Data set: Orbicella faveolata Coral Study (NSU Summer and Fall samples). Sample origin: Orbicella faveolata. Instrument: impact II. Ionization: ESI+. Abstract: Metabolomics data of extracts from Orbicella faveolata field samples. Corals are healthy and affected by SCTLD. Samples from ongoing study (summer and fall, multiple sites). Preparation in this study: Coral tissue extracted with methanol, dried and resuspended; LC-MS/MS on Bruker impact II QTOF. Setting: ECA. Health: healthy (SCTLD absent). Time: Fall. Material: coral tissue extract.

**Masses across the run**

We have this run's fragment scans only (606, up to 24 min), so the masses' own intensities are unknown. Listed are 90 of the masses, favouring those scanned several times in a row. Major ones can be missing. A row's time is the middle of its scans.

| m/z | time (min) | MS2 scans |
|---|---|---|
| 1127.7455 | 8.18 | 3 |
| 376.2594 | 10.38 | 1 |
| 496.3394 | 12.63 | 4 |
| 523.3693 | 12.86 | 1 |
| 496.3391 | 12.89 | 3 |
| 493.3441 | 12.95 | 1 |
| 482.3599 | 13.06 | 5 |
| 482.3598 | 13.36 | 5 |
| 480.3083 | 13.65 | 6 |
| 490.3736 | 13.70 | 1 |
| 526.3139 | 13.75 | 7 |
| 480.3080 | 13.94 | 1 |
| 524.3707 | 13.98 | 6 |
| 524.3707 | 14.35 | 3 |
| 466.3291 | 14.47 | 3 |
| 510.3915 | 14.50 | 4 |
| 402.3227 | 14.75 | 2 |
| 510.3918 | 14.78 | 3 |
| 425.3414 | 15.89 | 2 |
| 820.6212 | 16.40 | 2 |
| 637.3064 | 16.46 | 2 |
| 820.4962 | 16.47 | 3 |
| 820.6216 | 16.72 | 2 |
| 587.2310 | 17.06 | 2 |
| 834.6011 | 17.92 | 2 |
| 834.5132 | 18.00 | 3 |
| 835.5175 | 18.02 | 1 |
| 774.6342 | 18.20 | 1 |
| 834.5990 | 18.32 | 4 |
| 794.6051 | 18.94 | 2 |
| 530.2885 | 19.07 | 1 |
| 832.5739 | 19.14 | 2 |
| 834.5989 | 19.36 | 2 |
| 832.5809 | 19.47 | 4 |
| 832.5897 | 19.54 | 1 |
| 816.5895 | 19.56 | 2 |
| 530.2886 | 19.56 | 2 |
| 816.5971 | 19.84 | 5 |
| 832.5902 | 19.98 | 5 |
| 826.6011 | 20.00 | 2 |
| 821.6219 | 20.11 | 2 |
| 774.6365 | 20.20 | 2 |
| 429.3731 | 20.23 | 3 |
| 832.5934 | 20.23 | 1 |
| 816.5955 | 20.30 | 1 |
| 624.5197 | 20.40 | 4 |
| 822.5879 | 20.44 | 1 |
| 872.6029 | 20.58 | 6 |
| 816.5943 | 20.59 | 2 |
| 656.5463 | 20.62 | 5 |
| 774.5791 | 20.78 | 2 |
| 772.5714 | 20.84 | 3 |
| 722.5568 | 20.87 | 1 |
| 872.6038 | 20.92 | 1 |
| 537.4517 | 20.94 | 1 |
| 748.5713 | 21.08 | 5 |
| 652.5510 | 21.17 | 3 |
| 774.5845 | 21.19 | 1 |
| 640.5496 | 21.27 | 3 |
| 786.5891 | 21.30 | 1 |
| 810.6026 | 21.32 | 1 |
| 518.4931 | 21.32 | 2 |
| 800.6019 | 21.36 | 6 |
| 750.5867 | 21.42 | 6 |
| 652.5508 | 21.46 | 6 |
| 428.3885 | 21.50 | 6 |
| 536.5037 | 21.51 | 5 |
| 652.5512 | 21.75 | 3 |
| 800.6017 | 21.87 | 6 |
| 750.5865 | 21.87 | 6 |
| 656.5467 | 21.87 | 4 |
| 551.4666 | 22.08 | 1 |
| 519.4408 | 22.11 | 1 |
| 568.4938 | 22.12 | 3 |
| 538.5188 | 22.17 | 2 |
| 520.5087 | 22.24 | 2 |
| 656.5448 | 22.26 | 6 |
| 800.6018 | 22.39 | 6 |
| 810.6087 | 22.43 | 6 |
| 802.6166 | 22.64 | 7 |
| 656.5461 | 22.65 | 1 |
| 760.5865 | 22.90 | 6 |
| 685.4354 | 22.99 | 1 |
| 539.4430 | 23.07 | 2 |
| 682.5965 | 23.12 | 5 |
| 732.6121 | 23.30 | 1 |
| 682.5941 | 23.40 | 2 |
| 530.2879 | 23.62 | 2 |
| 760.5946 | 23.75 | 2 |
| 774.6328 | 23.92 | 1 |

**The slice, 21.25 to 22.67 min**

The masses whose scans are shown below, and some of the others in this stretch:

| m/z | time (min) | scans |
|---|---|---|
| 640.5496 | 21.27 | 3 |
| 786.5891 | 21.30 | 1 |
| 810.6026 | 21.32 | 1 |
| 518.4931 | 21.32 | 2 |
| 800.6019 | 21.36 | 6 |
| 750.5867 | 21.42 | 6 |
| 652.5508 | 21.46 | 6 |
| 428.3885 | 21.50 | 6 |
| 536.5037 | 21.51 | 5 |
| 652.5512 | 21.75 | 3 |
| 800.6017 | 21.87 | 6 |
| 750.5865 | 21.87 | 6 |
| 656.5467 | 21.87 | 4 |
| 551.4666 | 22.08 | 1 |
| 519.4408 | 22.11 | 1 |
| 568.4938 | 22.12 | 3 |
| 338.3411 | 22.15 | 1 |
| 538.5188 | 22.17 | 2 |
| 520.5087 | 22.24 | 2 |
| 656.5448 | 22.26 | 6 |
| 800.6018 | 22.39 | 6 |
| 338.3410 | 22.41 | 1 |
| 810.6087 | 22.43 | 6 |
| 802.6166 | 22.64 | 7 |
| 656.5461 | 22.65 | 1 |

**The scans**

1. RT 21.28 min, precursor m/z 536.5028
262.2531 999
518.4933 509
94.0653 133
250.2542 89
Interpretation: Likely formula C34H65NO3 ([M+H]+, ion C34H66NO3+). Confidence 1.00.
Peak assignments:
  94.0653: C6H8N+
  262.2531: C18H32N+
  518.4933: C34H64NO2+

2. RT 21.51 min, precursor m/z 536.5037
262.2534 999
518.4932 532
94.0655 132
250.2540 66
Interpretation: Likely formula C34H65NO3 ([M+H]+, ion C34H66NO3+). Confidence 1.00.
Peak assignments:
  94.0655: C6H8N+
  250.2540: C17H32N+
  262.2534: C18H32N+
  518.4932: C34H64NO2+

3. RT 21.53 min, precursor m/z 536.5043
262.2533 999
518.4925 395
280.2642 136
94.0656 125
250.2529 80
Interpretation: Likely formula C34H65NO3 ([M+H]+, ion C34H66NO3+). Confidence 0.95.
Peak assignments:
  94.0656: C6H8N+
  250.2529: C17H32N+
  262.2533: C18H32N+
  280.2642: C18H34NO+
  518.4925: C34H64NO2+

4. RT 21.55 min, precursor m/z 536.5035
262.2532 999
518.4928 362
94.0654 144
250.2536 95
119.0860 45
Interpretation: Likely formula C34H65NO3 ([M+H]+, ion C34H66NO3+). Confidence 0.93.
Peak assignments:
  94.0654: C6H8N+
  119.0860: C9H11+
  250.2536: C17H32N+
  262.2532: C18H32N+
  518.4928: C34H64NO2+

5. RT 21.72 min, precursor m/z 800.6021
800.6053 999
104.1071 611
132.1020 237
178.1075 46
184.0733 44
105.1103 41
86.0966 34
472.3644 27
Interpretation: Best ion formula, uncertain: C48H82NO8+.
Peak assignments:
  86.0966: C5H12N+
  104.1071: C5H14NO+
  132.1020: C6H14NO2+
  178.1075: C7H16NO4+
  472.3644: C26H50NO6+
  800.6053: C48H82NO8+ (precursor)

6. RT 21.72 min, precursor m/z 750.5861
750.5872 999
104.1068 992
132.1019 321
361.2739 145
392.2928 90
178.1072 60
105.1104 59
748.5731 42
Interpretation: Likely formula C44H79NO8 ([M+H]+, ion C44H80NO8+). Confidence 0.85.
Peak assignments:
  104.1068: C5H14NO+
  132.1019: C6H14NO2+
  178.1072: C7H16NO4+
  361.2739: C23H37O3+
  392.2928: C27H38NO+
  750.5872: C44H80NO8+ (precursor)

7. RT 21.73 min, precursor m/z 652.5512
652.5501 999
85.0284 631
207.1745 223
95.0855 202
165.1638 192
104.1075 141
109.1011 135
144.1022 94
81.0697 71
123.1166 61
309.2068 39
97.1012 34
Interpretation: Candidate ion formulas, none certain: C39H74NO6+, score 0.75. Assuming C39H74NO6+: peaks explained: 309.2068 C18H29O4+, 207.1745 C14H23O+, 165.1638 C12H21+, 123.1166 C9H15+, 109.1011 C8H13+, 97.1012 C7H13+, 95.0855 C7H11+, 85.0284 C4H5O2+, 81.0697 C6H9+. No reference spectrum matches.

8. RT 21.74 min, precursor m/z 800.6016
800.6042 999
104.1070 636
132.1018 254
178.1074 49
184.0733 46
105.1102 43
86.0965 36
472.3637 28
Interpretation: Best ion formula, uncertain: C48H82NO8+.
Peak assignments:
  86.0965: C5H12N+
  104.1070: C5H14NO+
  132.1018: C6H14NO2+
  178.1074: C7H16NO4+
  472.3637: C26H50NO6+
  800.6042: C48H82NO8+ (precursor)

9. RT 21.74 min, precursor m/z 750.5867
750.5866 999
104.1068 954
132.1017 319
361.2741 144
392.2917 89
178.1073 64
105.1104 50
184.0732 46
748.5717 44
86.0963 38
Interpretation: Likely formula C44H79NO8 ([M+H]+, ion C44H80NO8+). Confidence 0.84. Likely class: Glycerolipids.
Peak assignments:
  86.0963: C5H12N+
  104.1068: C5H14NO+
  132.1017: C6H14NO2+
  178.1073: C7H16NO4+
  361.2741: C23H37O3+
  750.5866: C44H80NO8+ (precursor)

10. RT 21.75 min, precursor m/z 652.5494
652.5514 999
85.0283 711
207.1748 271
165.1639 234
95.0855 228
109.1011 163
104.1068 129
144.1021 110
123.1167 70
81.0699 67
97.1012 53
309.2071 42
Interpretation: Candidate ion formulas, none certain: C39H74NO6+, score 0.73. Assuming C39H74NO6+: fragment formulas: 309.2071 C18H29O4+, 207.1748 C14H23O+, 165.1639 C12H21+, 123.1167 C9H15+, 109.1011 C8H13+, 97.1012 C7H13+, 95.0855 C7H11+, 85.0283 C4H5O2+, 81.0699 C6H9+. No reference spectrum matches.

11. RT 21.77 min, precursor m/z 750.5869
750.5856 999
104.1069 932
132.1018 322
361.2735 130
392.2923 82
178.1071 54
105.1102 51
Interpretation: Likely formula C44H79NO8 ([M+H]+, ion C44H80NO8+). Confidence 0.85. Likely class: Glycerolipids.
Peak assignments:
  104.1069: C5H14NO+
  132.1018: C6H14NO2+
  178.1071: C7H16NO4+
  361.2735: C23H37O3+
  750.5856: C44H80NO8+ (precursor)

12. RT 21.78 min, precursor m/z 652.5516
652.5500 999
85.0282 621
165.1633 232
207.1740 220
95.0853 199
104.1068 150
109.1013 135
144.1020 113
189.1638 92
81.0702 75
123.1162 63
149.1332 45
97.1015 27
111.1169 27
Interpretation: Candidate ion formulas, none certain: C39H74NO6+, score 0.71. Assuming C39H74NO6+: assigned ions: 207.1740 C14H23O+, 189.1638 C14H21+, 165.1633 C12H21+, 149.1332 C11H17+, 123.1162 C9H15+, 111.1169 C8H15+, 109.1013 C8H13+, 97.1015 C7H13+, 95.0853 C7H11+, 85.0282 C4H5O2+, 81.0702 C6H9+. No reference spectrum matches.

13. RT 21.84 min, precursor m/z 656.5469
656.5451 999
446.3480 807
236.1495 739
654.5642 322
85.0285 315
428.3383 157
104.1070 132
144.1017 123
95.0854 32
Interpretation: DGTS or DGTA betaine lipid; DGTS 28:0; C38H73NO7; [M+H]+. Only the total of carbons and double bonds is known.
Peak assignments:
  85.0285: C4H5O2+
  95.0854: C7H11+
  144.1017: C7H14NO2+
  236.1495: C10H22NO5+
  428.3383: C24H46NO5+
  446.3480: C24H48NO6+
  656.5451: C38H74NO7+ (precursor)

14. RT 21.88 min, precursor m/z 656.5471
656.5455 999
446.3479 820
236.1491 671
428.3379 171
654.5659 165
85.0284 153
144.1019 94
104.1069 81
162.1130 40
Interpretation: DGTS or DGTA betaine lipid; DGTS 28:0; C38H73NO7; [M+H]+.
Peak assignments:
  85.0284: C4H5O2+
  144.1019: C7H14NO2+
  162.1130: C7H16NO3+
  236.1491: C10H22NO5+
  428.3379: C24H46NO5+
  446.3479: C24H48NO6+
  656.5455: C38H74NO7+ (precursor)

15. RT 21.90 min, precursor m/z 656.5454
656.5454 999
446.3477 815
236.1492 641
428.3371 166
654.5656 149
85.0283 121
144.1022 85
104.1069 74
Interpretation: DGTS or DGTA betaine lipid; DGTS 28:0; C38H73NO7; [M+H]+.
Peak assignments:
  85.0283: C4H5O2+
  144.1022: C7H14NO2+
  236.1492: C10H22NO5+
  428.3371: C24H46NO5+
  446.3477: C24H48NO6+
  656.5454: C38H74NO7+ (precursor)

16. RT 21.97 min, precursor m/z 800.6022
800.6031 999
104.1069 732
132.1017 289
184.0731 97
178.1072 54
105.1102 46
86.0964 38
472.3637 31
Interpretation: Best ion formula, uncertain: C48H82NO8+.
Peak assignments:
  86.0964: C5H12N+
  104.1069: C5H14NO+
  132.1017: C6H14NO2+
  178.1072: C7H16NO4+
  472.3637: C26H50NO6+
  800.6031: C48H82NO8+ (precursor)

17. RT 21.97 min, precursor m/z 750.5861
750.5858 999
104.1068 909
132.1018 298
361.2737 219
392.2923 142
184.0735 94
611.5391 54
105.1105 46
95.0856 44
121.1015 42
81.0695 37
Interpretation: Likely formula C44H79NO8 ([M+H]+, ion C44H80NO8+). Confidence 0.82. Likely class: Glycerolipids.
Peak assignments:
  81.0695: C6H9+
  95.0856: C7H11+
  104.1068: C5H14NO+
  121.1015: C9H13+
  132.1018: C6H14NO2+
  361.2737: C23H37O3+
  611.5391: C41H71O3+
  750.5858: C44H80NO8+ (precursor)

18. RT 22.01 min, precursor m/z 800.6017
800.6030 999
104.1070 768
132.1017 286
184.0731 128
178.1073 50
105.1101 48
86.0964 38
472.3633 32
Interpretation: Best ion formula, uncertain: C48H82NO8+.
Peak assignments:
  86.0964: C5H12N+
  104.1070: C5H14NO+
  132.1017: C6H14NO2+
  178.1073: C7H16NO4+
  472.3633: C26H50NO6+
  800.6030: C48H82NO8+ (precursor)

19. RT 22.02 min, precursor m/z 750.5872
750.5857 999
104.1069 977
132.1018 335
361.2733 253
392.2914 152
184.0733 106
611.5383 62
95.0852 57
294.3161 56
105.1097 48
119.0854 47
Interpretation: Likely formula C44H79NO8 ([M+H]+, ion C44H80NO8+). Confidence 0.83. Likely class: Glycerolipids.
Peak assignments:
  95.0852: C7H11+
  104.1069: C5H14NO+
  119.0854: C9H11+
  132.1018: C6H14NO2+
  294.3161: C20H40N+
  361.2733: C23H37O3+
  392.2914: C24H40O4+•
  611.5383: C41H71O3+
  750.5857: C44H80NO8+ (precursor)

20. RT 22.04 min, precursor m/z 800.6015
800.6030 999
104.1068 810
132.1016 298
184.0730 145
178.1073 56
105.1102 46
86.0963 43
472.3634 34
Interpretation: Best ion formula, uncertain: C48H82NO8+.
Peak assignments:
  86.0963: C5H12N+
  104.1068: C5H14NO+
  132.1016: C6H14NO2+
  178.1073: C7H16NO4+
  472.3634: C26H50NO6+
  800.6030: C48H82NO8+ (precursor)

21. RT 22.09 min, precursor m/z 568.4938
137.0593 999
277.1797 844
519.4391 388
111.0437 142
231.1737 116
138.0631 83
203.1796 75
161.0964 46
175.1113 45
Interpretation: Candidate ion formulas, none certain: C34H66NO5+, score 0.86. Assuming C34H66NO5+: peaks explained: 519.4391 C33H59O4+, 277.1797 C17H25O3+, 231.1737 C16H23O+, 203.1796 C15H23+, 175.1113 C12H15O+, 161.0964 C11H13O+, 137.0593 C8H9O2+, 111.0437 C6H7O2+. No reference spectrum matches.

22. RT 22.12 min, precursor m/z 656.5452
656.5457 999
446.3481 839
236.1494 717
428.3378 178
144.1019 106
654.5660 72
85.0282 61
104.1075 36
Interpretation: Level 3: DGTS 28:0 | C38H73NO7 | [M+H]+.
Peak assignments:
  85.0282: C4H5O2+
  144.1019: C7H14NO2+
  236.1494: C10H22NO5+
  428.3378: C24H46NO5+
  446.3481: C24H48NO6+
  656.5457: C38H74NO7+ (precursor)

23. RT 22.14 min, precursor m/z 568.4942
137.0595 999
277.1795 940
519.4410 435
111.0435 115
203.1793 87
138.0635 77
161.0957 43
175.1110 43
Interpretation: Candidate ion formulas, none certain: C34H66NO5+, score 0.85. Assuming C34H66NO5+: assigned ions: 519.4410 C33H59O4+, 277.1795 C17H25O3+, 203.1793 C15H23+, 175.1110 C12H15O+, 161.0957 C11H13O+, 137.0595 C8H9O2+, 111.0435 C6H7O2+. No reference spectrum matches.

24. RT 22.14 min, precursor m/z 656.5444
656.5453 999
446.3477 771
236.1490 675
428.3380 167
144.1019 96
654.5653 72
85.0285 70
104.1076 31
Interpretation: Lipid: DGTS 28:0 (C38H73NO7, [M+H]+).
Peak assignments:
  85.0285: C4H5O2+
  144.1019: C7H14NO2+
  236.1490: C10H22NO5+
  428.3380: C24H46NO5+
  446.3477: C24H48NO6+
  656.5453: C38H74NO7+ (precursor)

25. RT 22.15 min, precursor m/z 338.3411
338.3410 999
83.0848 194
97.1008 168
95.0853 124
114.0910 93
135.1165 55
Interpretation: Likely formula C22H43NO ([M+H]+, ion C22H44NO+). Confidence 0.77.
Peak assignments:
  83.0848: C6H11+
  95.0853: C7H11+
  97.1008: C7H13+
  114.0910: C6H12NO+
  135.1165: C10H15+
  338.3410: C22H44NO+ (precursor)

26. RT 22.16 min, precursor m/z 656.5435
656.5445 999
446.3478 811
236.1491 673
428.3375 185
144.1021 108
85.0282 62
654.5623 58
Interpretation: Lipid: DGTS 28:0 (C38H73NO7, [M+H]+). Sum composition; the individual chains are not resolved.
Peak assignments:
  85.0282: C4H5O2+
  144.1021: C7H14NO2+
  236.1491: C10H22NO5+
  428.3375: C24H46NO5+
  446.3478: C24H48NO6+
  656.5445: C38H74NO7+ (precursor)

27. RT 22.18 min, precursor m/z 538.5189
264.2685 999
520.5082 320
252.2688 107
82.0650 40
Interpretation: Tentatively the lipid Cer 34:1;O2 (C34H67NO3, [M+H]+). Confidence 0.65.
Peak assignments:
  82.0650: C5H8N+
  252.2688: C17H34N+
  264.2685: C18H34N+
  520.5082: C34H66NO2+

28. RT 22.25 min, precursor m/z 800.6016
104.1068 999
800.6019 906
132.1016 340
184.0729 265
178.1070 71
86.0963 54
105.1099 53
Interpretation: Best ion formula, uncertain: C48H82NO8+.
Peak assignments:
  86.0963: C5H12N+
  104.1068: C5H14NO+
  132.1016: C6H14NO2+
  178.1070: C7H16NO4+
  800.6019: C48H82NO8+ (precursor)

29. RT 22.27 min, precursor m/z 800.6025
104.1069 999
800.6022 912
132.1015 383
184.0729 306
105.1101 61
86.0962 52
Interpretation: By mass alone: 104.1069 C5H14NO+, 86.0962 C5H12N+. Possible markers: 104.1069 (choline). No formula scored well. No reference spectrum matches.

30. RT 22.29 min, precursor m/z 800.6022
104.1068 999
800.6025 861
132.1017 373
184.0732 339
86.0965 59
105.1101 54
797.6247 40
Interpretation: By mass alone: 104.1068 C5H14NO+, 86.0965 C5H12N+. Possible markers: 104.1068 (choline). No formula scored well. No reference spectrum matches.

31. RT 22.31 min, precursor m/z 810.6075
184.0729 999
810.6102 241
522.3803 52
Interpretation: Best ion formula, uncertain: C45H85N3O7P+. This scan alone may not settle the call. Confidence 0.73.

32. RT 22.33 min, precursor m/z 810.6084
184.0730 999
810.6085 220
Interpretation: Tentatively the lipid SM 40:6;O3 (C45H81N2O7P, [M+NH4]+). This scan alone may not settle the call. Confidence 0.55.

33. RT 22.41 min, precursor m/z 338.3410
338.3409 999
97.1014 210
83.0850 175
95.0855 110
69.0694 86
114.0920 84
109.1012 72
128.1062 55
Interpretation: Likely formula C22H43NO ([M+H]+, ion C22H44NO+). Confidence 0.98.
Peak assignments:
  69.0694: C5H9+
  83.0850: C6H11+
  95.0855: C7H11+
  97.1014: C7H13+
  109.1012: C8H13+
  114.0920: C6H12NO+
  128.1062: C7H14NO+
  338.3409: C22H44NO+ (precursor)

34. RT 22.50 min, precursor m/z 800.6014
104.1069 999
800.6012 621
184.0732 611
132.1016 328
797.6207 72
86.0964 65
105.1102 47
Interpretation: By mass alone: 104.1069 C5H14NO+, 86.0964 C5H12N+. Possible markers: 104.1069 (choline). No formula scored well. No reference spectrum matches.

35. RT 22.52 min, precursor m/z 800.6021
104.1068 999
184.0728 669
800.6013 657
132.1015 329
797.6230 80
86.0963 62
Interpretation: By mass alone: 104.1068 C5H14NO+, 86.0963 C5H12N+. Possible markers: 104.1068 (choline). No formula scored well. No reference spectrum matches.

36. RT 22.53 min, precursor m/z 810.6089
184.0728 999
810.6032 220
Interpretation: Tentatively the lipid SM 40:6;O3 (C45H81N2O7P, [M+NH4]+). Confidence 0.53.

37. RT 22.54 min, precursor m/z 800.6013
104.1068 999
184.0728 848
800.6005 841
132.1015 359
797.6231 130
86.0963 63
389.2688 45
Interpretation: By mass alone: 104.1068 C5H14NO+, 86.0963 C5H12N+. Possible markers: 104.1068 (choline). No formula scored well. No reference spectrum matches.

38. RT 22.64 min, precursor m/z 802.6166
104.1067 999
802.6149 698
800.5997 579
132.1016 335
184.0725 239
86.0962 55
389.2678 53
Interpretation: Likely formula C48H83NO8 ([M+H]+, ion C48H84NO8+). Confidence 0.89. Likely class: Glycerolipids. This scan alone may not settle the call.
Peak assignments:
  86.0962: C5H12N+
  104.1067: C5H14NO+
  132.1016: C6H14NO2+
  389.2678: C24H37O4+
  802.6149: C48H84NO8+ (precursor)

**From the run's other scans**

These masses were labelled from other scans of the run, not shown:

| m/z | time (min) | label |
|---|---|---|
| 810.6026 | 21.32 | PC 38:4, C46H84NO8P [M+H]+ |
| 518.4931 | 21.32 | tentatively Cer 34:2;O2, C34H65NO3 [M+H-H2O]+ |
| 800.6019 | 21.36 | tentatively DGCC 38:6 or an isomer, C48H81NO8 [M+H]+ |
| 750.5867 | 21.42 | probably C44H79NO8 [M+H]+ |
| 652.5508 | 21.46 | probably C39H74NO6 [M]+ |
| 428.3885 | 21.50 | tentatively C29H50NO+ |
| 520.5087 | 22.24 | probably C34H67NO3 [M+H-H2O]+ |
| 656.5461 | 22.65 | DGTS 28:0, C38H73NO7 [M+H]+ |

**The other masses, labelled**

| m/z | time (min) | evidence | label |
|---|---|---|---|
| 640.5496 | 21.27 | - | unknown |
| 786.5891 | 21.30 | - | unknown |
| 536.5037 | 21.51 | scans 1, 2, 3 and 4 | probably C34H65NO3 [M+H]+ |
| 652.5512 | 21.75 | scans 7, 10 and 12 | unknown |
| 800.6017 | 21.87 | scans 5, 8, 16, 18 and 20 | tentatively C48H82NO8+ |
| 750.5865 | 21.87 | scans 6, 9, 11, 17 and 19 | probably C44H79NO8 [M+H]+ |
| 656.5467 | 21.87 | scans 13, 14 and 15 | DGTS 28:0, C38H73NO7 [M+H]+ |
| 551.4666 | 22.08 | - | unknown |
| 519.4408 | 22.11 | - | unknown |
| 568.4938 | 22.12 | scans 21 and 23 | unknown |
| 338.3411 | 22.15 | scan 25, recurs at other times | probably C22H43NO [M+H]+ (perhaps background, or a peak's tail) |
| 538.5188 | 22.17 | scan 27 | tentatively Cer 34:1;O2, C34H67NO3 [M+H]+ |
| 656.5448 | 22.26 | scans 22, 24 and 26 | DGTS 28:0, C38H73NO7 [M+H]+ |
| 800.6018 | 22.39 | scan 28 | tentatively C48H82NO8+ |
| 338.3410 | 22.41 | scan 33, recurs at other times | probably C22H43NO [M+H]+ (perhaps background, or a peak's tail) |
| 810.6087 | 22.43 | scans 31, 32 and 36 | tentatively SM 40:6;O3, C45H81N2O7P [M+NH4]+ |
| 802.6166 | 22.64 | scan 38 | probably C48H83NO8 [M+H]+ |